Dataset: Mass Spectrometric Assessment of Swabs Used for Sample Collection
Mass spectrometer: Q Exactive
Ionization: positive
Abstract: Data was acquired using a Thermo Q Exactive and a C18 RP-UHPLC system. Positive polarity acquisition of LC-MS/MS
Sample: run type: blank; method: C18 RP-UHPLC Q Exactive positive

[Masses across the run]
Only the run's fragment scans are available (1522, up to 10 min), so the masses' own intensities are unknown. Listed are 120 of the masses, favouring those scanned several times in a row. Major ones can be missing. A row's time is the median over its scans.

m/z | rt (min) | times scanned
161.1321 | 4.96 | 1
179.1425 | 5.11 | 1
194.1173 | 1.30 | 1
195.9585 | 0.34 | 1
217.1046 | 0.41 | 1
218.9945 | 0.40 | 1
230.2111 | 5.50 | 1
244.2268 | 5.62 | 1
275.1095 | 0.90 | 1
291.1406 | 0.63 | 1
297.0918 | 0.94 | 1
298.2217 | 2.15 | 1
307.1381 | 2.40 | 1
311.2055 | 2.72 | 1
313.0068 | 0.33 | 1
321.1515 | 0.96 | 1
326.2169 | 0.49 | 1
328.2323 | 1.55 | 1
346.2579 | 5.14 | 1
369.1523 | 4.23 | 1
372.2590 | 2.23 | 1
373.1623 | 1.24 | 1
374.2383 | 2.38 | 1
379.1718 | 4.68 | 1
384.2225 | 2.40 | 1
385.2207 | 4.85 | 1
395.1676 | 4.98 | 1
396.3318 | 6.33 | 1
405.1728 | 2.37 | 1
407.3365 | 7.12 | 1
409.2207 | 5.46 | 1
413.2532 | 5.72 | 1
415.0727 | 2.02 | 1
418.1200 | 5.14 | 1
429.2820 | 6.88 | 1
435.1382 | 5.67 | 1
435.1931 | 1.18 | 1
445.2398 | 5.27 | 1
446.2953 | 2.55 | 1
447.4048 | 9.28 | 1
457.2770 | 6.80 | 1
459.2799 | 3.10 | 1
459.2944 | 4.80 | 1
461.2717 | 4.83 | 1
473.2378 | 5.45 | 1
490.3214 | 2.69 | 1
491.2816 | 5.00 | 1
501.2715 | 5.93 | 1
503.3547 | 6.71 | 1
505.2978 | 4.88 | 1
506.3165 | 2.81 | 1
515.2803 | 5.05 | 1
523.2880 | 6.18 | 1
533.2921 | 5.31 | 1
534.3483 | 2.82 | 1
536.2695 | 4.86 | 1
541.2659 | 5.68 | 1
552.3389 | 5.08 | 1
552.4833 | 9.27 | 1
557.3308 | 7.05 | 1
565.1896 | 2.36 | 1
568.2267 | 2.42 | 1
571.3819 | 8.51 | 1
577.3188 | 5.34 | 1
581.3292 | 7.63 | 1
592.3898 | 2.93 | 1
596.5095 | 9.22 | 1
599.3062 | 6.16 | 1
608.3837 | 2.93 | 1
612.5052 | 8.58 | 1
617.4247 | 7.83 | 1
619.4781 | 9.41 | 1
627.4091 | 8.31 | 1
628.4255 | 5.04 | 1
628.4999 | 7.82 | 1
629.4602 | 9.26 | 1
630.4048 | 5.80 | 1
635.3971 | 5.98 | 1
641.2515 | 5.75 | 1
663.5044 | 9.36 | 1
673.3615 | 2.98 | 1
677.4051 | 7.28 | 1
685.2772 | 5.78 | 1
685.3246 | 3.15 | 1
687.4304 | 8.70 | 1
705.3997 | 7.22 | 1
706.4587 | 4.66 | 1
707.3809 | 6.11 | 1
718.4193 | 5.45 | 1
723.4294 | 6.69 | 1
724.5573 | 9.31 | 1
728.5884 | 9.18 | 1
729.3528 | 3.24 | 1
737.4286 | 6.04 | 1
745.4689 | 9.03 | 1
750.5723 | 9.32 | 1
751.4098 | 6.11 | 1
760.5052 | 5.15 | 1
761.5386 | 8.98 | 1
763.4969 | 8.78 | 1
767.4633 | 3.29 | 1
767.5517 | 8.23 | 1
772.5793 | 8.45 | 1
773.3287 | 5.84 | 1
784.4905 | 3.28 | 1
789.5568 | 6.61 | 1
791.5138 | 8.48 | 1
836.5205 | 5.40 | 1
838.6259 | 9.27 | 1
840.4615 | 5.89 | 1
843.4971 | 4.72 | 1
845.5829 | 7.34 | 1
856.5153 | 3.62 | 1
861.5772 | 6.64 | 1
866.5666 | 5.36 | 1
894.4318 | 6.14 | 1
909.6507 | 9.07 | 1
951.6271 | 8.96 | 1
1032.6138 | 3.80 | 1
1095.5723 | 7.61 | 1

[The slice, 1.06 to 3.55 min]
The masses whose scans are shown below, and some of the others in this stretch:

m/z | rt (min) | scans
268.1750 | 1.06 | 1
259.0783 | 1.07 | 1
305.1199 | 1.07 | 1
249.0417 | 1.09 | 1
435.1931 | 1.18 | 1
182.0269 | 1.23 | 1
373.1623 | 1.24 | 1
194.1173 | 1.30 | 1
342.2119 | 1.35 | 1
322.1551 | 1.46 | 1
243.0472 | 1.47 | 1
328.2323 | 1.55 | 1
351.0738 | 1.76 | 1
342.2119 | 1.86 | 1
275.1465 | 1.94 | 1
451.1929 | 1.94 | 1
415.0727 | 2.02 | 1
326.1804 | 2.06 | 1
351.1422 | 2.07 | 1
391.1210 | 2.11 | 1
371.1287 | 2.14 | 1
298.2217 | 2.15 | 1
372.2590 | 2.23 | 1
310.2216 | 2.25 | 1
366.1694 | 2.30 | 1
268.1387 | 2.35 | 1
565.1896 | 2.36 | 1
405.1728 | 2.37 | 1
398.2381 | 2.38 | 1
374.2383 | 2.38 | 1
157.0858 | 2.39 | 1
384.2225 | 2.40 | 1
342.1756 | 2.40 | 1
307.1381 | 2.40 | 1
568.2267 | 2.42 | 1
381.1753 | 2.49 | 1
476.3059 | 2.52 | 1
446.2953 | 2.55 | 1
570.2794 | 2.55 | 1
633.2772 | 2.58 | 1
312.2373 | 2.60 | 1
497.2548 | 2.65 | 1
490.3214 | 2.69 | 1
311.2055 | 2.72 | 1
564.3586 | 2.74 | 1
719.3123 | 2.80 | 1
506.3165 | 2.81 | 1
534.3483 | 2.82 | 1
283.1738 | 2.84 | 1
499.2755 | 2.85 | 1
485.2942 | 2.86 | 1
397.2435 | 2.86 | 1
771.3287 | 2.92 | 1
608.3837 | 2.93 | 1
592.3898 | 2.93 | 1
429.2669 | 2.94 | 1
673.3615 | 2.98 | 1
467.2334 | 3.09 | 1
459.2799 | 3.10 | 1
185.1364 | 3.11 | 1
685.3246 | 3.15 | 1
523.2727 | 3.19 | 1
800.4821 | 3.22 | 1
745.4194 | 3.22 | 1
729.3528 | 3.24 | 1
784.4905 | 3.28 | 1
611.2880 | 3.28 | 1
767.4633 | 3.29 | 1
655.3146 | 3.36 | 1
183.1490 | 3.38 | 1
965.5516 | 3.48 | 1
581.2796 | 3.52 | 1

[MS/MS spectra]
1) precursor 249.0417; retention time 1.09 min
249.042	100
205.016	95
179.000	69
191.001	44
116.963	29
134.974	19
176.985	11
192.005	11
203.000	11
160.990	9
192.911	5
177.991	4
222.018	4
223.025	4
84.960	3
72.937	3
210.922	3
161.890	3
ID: Likely iron adduct ion: FeC8H17O5+.

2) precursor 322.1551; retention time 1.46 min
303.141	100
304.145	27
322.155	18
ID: Tentative composition C12H26NaO8+. What was isolated is the M+1 isotope of that ion.

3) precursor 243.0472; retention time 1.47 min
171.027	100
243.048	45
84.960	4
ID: Ranked ion formulas (unconfirmed): C14H11O2S+ 0.62; C8H12NaO7+ 0.14. If right, neutral C14H10O2S, [M+H]+.

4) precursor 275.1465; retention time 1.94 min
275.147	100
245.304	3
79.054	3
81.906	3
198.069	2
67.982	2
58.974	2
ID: Tentative composition C11H24NaO6+. This ion alone may not settle the call.

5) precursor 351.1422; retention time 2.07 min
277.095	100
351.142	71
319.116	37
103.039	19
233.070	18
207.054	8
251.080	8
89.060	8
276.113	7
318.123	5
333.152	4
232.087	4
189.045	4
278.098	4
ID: Precursor loses CH4O to 319.116. By mass alone: 103.039 C4H7O3+, 89.060 C4H9O2+.

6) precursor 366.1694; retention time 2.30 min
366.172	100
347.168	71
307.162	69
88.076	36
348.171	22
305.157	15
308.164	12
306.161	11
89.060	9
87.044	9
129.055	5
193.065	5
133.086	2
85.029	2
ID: By mass alone: 129.055 C6H9O3+, 89.060 C4H9O2+, 88.076 C4H10NO+, 87.044 C4H7O2+.

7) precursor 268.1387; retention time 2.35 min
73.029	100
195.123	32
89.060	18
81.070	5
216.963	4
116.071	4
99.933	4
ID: The ion is C10H22NO7+. Likely class: Carboxylic acids and derivatives.
Peak formulas, by exact mass:
- 73.029: C3H5O2+
- 81.070: C6H9+
- 89.060: C4H9O2+
- 195.123: C8H19O5+

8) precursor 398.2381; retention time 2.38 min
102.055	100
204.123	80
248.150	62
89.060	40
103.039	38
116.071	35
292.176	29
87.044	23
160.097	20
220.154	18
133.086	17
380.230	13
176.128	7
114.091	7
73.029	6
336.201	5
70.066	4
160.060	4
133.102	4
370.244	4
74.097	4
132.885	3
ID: The ion is C17H36NO9+.
Peak formulas, by exact mass:
- 70.066: C4H8N+
- 73.029: C3H5O2+
- 87.044: C4H7O2+
- 89.060: C4H9O2+
- 102.055: C4H8NO2+
- 103.039: C4H7O3+
- 114.091: C6H12NO+
- 116.071: C5H10NO2+
- 160.060: C6H10NO4+
- 160.097: C7H14NO3+
- 176.128: C8H18NO3+
- 204.123: C9H18NO4+
- 220.154: C10H22NO4+
- 248.150: C11H22NO5+
- 292.176: C13H26NO6+
- 336.201: C15H30NO7+
- 380.230: C17H34NO8+

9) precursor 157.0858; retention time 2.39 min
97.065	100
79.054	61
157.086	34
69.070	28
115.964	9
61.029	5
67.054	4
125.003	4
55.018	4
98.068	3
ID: The ion is C8H13O3+.
Peak formulas, by exact mass:
- 61.029: C2H5O2+
- 67.054: C5H7+
- 69.070: C5H9+
- 79.054: C6H7+
- 97.065: C6H9O+
- 157.086: C8H13O3+ (precursor)

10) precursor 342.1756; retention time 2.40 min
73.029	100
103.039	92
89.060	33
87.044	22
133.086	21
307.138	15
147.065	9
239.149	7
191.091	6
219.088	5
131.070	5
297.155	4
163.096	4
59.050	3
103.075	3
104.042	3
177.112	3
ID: Ion C13H28NO9+, likely [M+NH4]+ of C13H24O9; structure open.
Peak formulas, by exact mass:
- 73.029: C3H5O2+
- 87.044: C4H7O2+
- 89.060: C4H9O2+
- 103.039: C4H7O3+
- 131.070: C6H11O3+
- 147.065: C6H11O4+
- 163.096: C7H15O4+
- 191.091: C8H15O5+
- 239.149: C10H23O6+
- 297.155: C12H25O8+
- 307.138: C13H23O8+
Structure candidates for C13H24O9 [M+NH4]+, most likely first:
- O=COCCOCCOCCOCCOCCOCC(=O)O (in silico): 0.09
- O=COC(=O)COCCOCCOCCOCCOCCO (in silico): 0.06
- something else: 0.85

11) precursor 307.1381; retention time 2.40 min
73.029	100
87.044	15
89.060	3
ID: Elutes with scan 10, and together they fit one molecule, C13H24O9, as [M+NH4]+ there and [M+H-H2O]+ here. The ion is then C13H23O8+.
Peak formulas, by exact mass:
- 73.029: C3H5O2+
- 87.044: C4H7O2+

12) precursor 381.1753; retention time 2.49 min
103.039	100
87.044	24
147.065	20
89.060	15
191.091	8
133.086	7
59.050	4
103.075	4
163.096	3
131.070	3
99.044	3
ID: Ion C16H29O10+, likely [M+H]+ of C16H28O10; structure open. Likely class: Carboxylic acids and derivatives.
Peak formulas, by exact mass:
- 59.050: C3H7O+
- 87.044: C4H7O2+
- 89.060: C4H9O2+
- 103.039: C4H7O3+
- 147.065: C6H11O4+
- 191.091: C8H15O5+
Structure candidates for C16H28O10 [M+H]+, most likely first:
- 1,4,7,10,13,16,19,22-octaoxacyclotetracosane-2,14-dione, O=C1COCCOCCOCCOC(=O)COCCOCCOCCO1: 0.17
- something else: 0.83

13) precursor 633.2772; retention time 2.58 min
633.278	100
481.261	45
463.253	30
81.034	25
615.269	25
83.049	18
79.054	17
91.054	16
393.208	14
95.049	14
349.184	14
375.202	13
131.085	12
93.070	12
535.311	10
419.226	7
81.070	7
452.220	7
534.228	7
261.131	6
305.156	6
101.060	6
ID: Ranked ion formulas (unconfirmed): C33H40F3N2O7+ 0.86; C30H49O10S2+ 0.09. If right, neutral C33H39F3N2O7, [M+H]+. Under C33H40F3N2O7+: assigned ions: 615.269 C33H38F3N2O6+, 349.184 C14H28F3O6+, 101.060 C5H9O2+, 95.049 C6H7O+, 93.070 C7H9+, 91.054 C7H7+, 83.049 C5H7O+, 81.070 C6H9+, 79.054 C6H7+. Precursor loses H2O to 615.269.

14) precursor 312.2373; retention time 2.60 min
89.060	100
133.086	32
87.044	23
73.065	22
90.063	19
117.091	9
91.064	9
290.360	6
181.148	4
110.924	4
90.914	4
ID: Tentatively 2-[2-[2-[2-(2-butoxyethoxy)ethoxy]ethoxy]ethoxy]ethanol, CCCCOCCOCCOCCOCCOCCO (C14H30O6, [M+NH4]+). Likely class: Organooxygen compounds.
Peak formulas, by exact mass:
- 73.065: C4H9O+
- 87.044: C4H7O2+
- 89.060: C4H9O2+
- 117.091: C6H13O2+
Structure candidates for C14H30O6 [M+NH4]+, most likely first:
- 2-[2-[2-[2-(2-butoxyethoxy)ethoxy]ethoxy]ethoxy]ethanol, CCCCOCCOCCOCCOCCOCCO: 0.68
- something else: 0.32

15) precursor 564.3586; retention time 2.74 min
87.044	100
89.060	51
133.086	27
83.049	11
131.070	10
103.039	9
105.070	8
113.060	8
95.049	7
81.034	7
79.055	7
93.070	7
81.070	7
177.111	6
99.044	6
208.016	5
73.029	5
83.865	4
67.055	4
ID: Likely dodecaethylene glycol, OCCOCCOCCOCCOCCOCCOCCOCCOCCOCCOCCOCCO (C24H50O13, [M+NH4]+). Likely class: Organooxygen compounds.
Peak formulas, by exact mass:
- 67.055: C5H7+
- 73.029: C3H5O2+
- 79.055: C6H7+
- 81.034: C5H5O+
- 81.070: C6H9+
- 83.049: C5H7O+
- 87.044: C4H7O2+
- 89.060: C4H9O2+
- 93.070: C7H9+
- 95.049: C6H7O+
- 99.044: C5H7O2+
- 103.039: C4H7O3+
- 105.070: C8H9+
- 113.060: C6H9O2+
- 131.070: C6H11O3+
Structure candidates for C24H50O13 [M+NH4]+, most likely first:
- dodecaethylene glycol, OCCOCCOCCOCCOCCOCCOCCOCCOCCOCCOCCOCCO: 0.82
- something else: 0.18

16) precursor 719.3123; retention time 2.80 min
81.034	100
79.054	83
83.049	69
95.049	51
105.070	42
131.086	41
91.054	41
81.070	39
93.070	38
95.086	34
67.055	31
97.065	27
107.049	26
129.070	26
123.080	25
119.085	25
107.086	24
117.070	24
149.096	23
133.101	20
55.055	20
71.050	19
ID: Ranked ion formulas (unconfirmed): C33H51O17+ 0.88. If right, neutral C33H50O17, [M+H]+. Under C33H51O17+: assigned ions: 149.096 C10H13O+, 129.070 C10H9+, 123.080 C8H11O+, 119.085 C9H11+, 117.070 C9H9+, 107.086 C8H11+, 107.049 C7H7O+, 105.070 C8H9+, 97.065 C6H9O+, 95.086 C7H11+, 95.049 C6H7O+, 93.070 C7H9+, 91.054 C7H7+, 83.049 C5H7O+, 81.070 C6H9+, 81.034 C5H5O+, 79.054 C6H7+, 71.050 C4H7O+, 67.055 C5H7+, 55.055 C4H7+.

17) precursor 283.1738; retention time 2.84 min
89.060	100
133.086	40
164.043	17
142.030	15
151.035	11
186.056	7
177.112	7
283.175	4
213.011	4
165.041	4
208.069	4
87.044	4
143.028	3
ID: Tentative composition C12H27O7+. Possibly formed in the source.
Peak formulas, by exact mass:
- 89.060: C4H9O2+
- 283.175: C12H27O7+ (precursor)

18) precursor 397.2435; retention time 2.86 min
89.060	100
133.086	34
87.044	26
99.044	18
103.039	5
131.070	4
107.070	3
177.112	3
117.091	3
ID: Tentative composition C18H37O9+. A better scan would help confirm this.
Peak formulas, by exact mass:
- 87.044: C4H7O2+
- 89.060: C4H9O2+
- 99.044: C5H7O2+
- 103.039: C4H7O3+
- 131.070: C6H11O3+
Structure candidates, most likely first:
- Nonaethylene glycol, OCCOCCOCCOCCOCCOCCOCCOCCOCCO as [M+H-H2O]+: 0.24
- C=COCCOCCOCCOCCOCCOCCOCCOCCO as [M+H]+: 0.18
- 1,4,7,10,13,16,19,22,25-nonaoxacycloheptacosane, C1COCCOCCOCCOCCOCCOCCOCCOCCO1 as [M+H]+: 0.09
- CCOCCOCCOCCOCCOCCOCCOCCC(=O)OC as [M+H]+: 0.05
- something else: 0.44

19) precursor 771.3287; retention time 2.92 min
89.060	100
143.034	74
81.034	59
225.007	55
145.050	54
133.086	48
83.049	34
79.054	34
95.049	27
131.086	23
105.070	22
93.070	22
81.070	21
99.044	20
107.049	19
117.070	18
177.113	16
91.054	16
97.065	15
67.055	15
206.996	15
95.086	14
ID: By mass alone: 117.070 C9H9+, 107.049 C7H7O+, 105.070 C8H9+, 99.044 C5H7O2+, 97.065 C6H9O+, 95.086 C7H11+, 95.049 C6H7O+, 93.070 C7H9+, 91.054 C7H7+, 89.060 C4H9O2+, 83.049 C5H7O+, 81.070 C6H9+, 81.034 C5H5O+, 79.054 C6H7+, 67.055 C5H7+.

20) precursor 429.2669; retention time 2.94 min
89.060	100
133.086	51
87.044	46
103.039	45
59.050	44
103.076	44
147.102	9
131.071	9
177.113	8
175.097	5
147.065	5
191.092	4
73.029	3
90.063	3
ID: Tentatively nonaethylene glycol monomethyl ether, COCCOCCOCCOCCOCCOCCOCCOCCOCCO (C19H40O10, [M+H]+). Likely class: Organooxygen compounds.
Peak formulas, by exact mass:
- 59.050: C3H7O+
- 87.044: C4H7O2+
- 89.060: C4H9O2+
- 103.039: C4H7O3+
- 103.076: C5H11O2+
- 131.071: C6H11O3+
- 147.065: C6H11O4+
- 147.102: C7H15O3+
- 175.097: C8H15O4+
Structure candidates for C19H40O10 [M+H]+, most likely first:
- nonaethylene glycol monomethyl ether, COCCOCCOCCOCCOCCOCCOCCOCCOCCO: 0.51
- something else: 0.49

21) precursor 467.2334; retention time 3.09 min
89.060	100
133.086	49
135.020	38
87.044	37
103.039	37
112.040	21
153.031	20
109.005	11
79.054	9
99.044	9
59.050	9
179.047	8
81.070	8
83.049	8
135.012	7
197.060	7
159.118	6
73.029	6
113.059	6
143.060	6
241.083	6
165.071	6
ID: By mass alone: 159.118 C12H15+, 143.060 C9H7N2+, 103.039 C4H7O3+, 89.060 C4H9O2+, 87.044 C4H7O2+, 83.049 C5H7O+, 81.070 C6H9+, 79.054 C6H7+, 73.029 C3H5O2+, 59.050 C3H7O+.

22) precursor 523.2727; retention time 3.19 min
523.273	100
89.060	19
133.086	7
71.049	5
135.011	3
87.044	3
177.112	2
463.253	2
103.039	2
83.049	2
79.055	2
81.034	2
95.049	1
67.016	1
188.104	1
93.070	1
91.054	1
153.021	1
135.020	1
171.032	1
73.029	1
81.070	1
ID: Ion C22H44NaO12+, likely [M+Na]+ of C22H44O12; structure open. This ion alone may not settle the call.
Peak formulas, by exact mass:
- 67.016: C2H4NaO+
- 71.049: C4H7O+
- 79.055: C6H7+
- 81.034: C5H5O+
- 83.049: C5H7O+
- 87.044: C4H7O2+
- 89.060: C4H9O2+
- 91.054: C7H7+
- 93.070: C7H9+
- 95.049: C6H7O+
- 103.039: C4H7O3+
- 523.273: C22H44NaO12+ (precursor)

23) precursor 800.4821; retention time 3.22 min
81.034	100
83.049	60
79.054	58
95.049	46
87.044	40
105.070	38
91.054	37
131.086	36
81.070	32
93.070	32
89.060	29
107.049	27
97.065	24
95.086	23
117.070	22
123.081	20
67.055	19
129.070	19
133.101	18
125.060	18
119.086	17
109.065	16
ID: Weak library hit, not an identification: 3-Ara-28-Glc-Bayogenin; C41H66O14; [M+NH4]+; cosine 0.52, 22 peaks. By mass alone: 129.070 C10H9+, 125.060 C7H9O2+, 123.081 C8H11O+, 119.086 C9H11+, 117.070 C9H9+, 109.065 C7H9O+, 107.049 C7H7O+, 105.070 C8H9+, 97.065 C6H9O+, 95.086 C7H11+, 95.049 C6H7O+, 93.070 C7H9+, 91.054 C7H7+, 89.060 C4H9O2+, 87.044 C4H7O2+, 83.049 C5H7O+, 81.070 C6H9+, 81.034 C5H5O+, 79.054 C6H7+, 67.055 C5H7+.

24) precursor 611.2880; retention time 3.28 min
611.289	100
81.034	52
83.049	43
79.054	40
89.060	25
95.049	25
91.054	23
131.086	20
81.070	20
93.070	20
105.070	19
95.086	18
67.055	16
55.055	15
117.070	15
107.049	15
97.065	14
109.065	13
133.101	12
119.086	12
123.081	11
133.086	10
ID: Tentative composition C25H48NaO15+. This ion alone may not settle the call.
Peak formulas, by exact mass:
- 55.055: C4H7+
- 67.055: C5H7+
- 79.054: C6H7+
- 81.034: C5H5O+
- 81.070: C6H9+
- 83.049: C5H7O+
- 89.060: C4H9O2+
- 91.054: C7H7+
- 93.070: C7H9+
- 95.049: C6H7O+
- 95.086: C7H11+
- 97.065: C6H9O+
- 105.070: C8H9+
- 107.049: C7H7O+
- 109.065: C7H9O+
- 117.070: C9H9+
- 119.086: C9H11+
- 123.081: C8H11O+
- 611.289: C25H48NaO15+ (precursor)

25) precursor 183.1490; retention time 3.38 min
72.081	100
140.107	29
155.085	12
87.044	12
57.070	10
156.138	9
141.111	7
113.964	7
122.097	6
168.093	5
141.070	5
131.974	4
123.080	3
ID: The ion is C10H19N2O+.
Peak formulas, by exact mass:
- 57.070: C4H9+
- 72.081: C4H10N+
- 122.097: C8H12N+
- 140.107: C8H14NO+
- 156.138: C9H18NO+
Structure candidates, most likely first:
- Valrocemide, CCCC(CCC)C(=O)NCC(N)=O as [M+H-H2O]+: 0.23
- N-(1-cyanobutyl)pentanamide, CCCCC(=O)NC(C#N)CCC as [M+H]+: 0.06
- something else: 0.71

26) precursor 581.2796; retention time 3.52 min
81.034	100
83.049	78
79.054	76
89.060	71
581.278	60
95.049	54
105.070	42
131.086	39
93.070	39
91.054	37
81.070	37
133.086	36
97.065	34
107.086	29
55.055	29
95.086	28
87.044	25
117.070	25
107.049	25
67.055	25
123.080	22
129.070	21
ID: Ranked ion formulas (unconfirmed): C26H45O14+ 0.81; C30H47O7P2+ 0.10. If right, neutral C26H44O14, [M+H]+. Under C26H45O14+: fragment formulas: 129.070 C10H9+, 123.080 C8H11O+, 117.070 C9H9+, 107.086 C8H11+, 107.049 C7H7O+, 105.070 C8H9+, 97.065 C6H9O+, 95.086 C7H11+, 95.049 C6H7O+, 93.070 C7H9+, 91.054 C7H7+, 89.060 C4H9O2+, 87.044 C4H7O2+, 83.049 C5H7O+, 81.070 C6H9+, 81.034 C5H5O+, 79.054 C6H7+, 67.055 C5H7+, 55.055 C4H7+.

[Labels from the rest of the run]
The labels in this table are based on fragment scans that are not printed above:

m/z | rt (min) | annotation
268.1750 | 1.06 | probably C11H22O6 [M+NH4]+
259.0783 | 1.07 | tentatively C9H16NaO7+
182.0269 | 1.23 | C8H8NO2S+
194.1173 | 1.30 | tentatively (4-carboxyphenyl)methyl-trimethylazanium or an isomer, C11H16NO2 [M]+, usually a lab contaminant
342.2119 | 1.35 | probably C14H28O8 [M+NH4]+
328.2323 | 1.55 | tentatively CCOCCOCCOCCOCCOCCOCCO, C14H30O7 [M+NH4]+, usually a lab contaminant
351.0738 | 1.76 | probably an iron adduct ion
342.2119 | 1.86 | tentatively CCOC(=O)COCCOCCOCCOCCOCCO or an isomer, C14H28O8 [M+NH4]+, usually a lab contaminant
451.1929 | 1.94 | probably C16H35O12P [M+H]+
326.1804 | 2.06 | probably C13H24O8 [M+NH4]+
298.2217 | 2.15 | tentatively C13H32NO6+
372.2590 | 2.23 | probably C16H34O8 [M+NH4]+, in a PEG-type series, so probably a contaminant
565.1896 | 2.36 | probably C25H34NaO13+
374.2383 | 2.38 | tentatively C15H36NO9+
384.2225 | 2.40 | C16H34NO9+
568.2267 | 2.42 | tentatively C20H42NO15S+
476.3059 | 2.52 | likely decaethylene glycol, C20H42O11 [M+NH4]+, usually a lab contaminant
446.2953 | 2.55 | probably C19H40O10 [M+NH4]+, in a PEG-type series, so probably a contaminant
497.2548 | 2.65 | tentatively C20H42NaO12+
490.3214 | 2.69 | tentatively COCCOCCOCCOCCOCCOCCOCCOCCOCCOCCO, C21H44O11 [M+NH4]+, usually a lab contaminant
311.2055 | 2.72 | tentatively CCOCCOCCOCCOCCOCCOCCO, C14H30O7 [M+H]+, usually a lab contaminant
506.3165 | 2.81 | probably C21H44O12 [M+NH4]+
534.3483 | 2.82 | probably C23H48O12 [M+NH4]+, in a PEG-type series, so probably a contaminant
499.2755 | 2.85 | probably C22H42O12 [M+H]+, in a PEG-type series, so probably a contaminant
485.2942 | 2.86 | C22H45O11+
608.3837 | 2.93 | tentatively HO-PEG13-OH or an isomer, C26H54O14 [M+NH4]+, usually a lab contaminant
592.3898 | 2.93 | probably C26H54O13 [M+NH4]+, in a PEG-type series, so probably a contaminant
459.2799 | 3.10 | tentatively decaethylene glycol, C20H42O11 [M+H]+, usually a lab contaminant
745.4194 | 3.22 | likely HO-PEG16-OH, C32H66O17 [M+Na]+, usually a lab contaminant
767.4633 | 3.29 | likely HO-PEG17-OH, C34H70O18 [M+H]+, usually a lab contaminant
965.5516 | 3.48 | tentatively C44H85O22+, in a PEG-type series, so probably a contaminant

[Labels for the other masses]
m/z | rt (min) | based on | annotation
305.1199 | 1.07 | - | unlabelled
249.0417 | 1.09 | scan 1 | probably an iron adduct ion
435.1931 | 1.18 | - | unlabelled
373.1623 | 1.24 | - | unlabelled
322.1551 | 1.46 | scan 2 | perhaps an isotope peak of C12H26NaO8+
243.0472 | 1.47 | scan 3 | unlabelled
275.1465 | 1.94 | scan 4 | tentatively C11H24NaO6+
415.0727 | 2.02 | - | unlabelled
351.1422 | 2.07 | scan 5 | unlabelled
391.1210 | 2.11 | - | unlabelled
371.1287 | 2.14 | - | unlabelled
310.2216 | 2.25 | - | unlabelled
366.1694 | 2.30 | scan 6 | unlabelled
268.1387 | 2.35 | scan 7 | C10H22NO7+
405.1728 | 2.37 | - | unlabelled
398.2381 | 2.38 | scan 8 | C17H36NO9+
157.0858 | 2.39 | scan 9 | C8H13O3+
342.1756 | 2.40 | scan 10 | probably C13H24O9 [M+NH4]+
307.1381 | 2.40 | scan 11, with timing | probably [M+H-H2O]+ of the molecule that gives 342.1756 (C13H24O9)
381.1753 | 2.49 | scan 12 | probably C16H28O10 [M+H]+
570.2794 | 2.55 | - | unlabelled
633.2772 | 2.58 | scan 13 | unlabelled
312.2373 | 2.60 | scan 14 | tentatively 2-[2-[2-[2-(2-butoxyethoxy)ethoxy]ethoxy]ethoxy]ethanol, C14H30O6 [M+NH4]+, usually a lab contaminant
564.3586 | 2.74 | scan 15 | likely dodecaethylene glycol, C24H50O13 [M+NH4]+, usually a lab contaminant
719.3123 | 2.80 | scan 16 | unlabelled
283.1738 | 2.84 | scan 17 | tentatively C12H27O7+
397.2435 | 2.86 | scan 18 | tentatively C18H37O9+
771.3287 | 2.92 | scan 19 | unlabelled
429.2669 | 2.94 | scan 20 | tentatively nonaethylene glycol monomethyl ether, C19H40O10 [M+H]+, usually a lab contaminant
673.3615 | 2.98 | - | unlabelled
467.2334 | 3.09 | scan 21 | unlabelled
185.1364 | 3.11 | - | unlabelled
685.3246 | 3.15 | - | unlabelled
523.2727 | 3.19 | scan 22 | probably C22H44O12 [M+Na]+
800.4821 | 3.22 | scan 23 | unlabelled
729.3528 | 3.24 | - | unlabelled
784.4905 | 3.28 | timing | probably [M+NH4]+ of the molecule that gives 767.4633 (likely HO-PEG17-OH), usually a lab contaminant
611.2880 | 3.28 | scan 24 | tentatively C25H48NaO15+
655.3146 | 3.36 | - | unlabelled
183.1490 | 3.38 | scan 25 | C10H19N2O+
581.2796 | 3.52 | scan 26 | unlabelled

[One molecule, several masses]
- At 2.40 min, 2 masses probably come from one molecule, C13H24O9: 342.1756 [M+NH4]+ and 307.1381 [M+H-H2O]+.
- At 3.29 min, 2 masses probably come from one molecule, likely HO-PEG17-OH (C34H70O18), usually a lab contaminant: 767.4633 [M+H]+ and 784.4905 [M+NH4]+.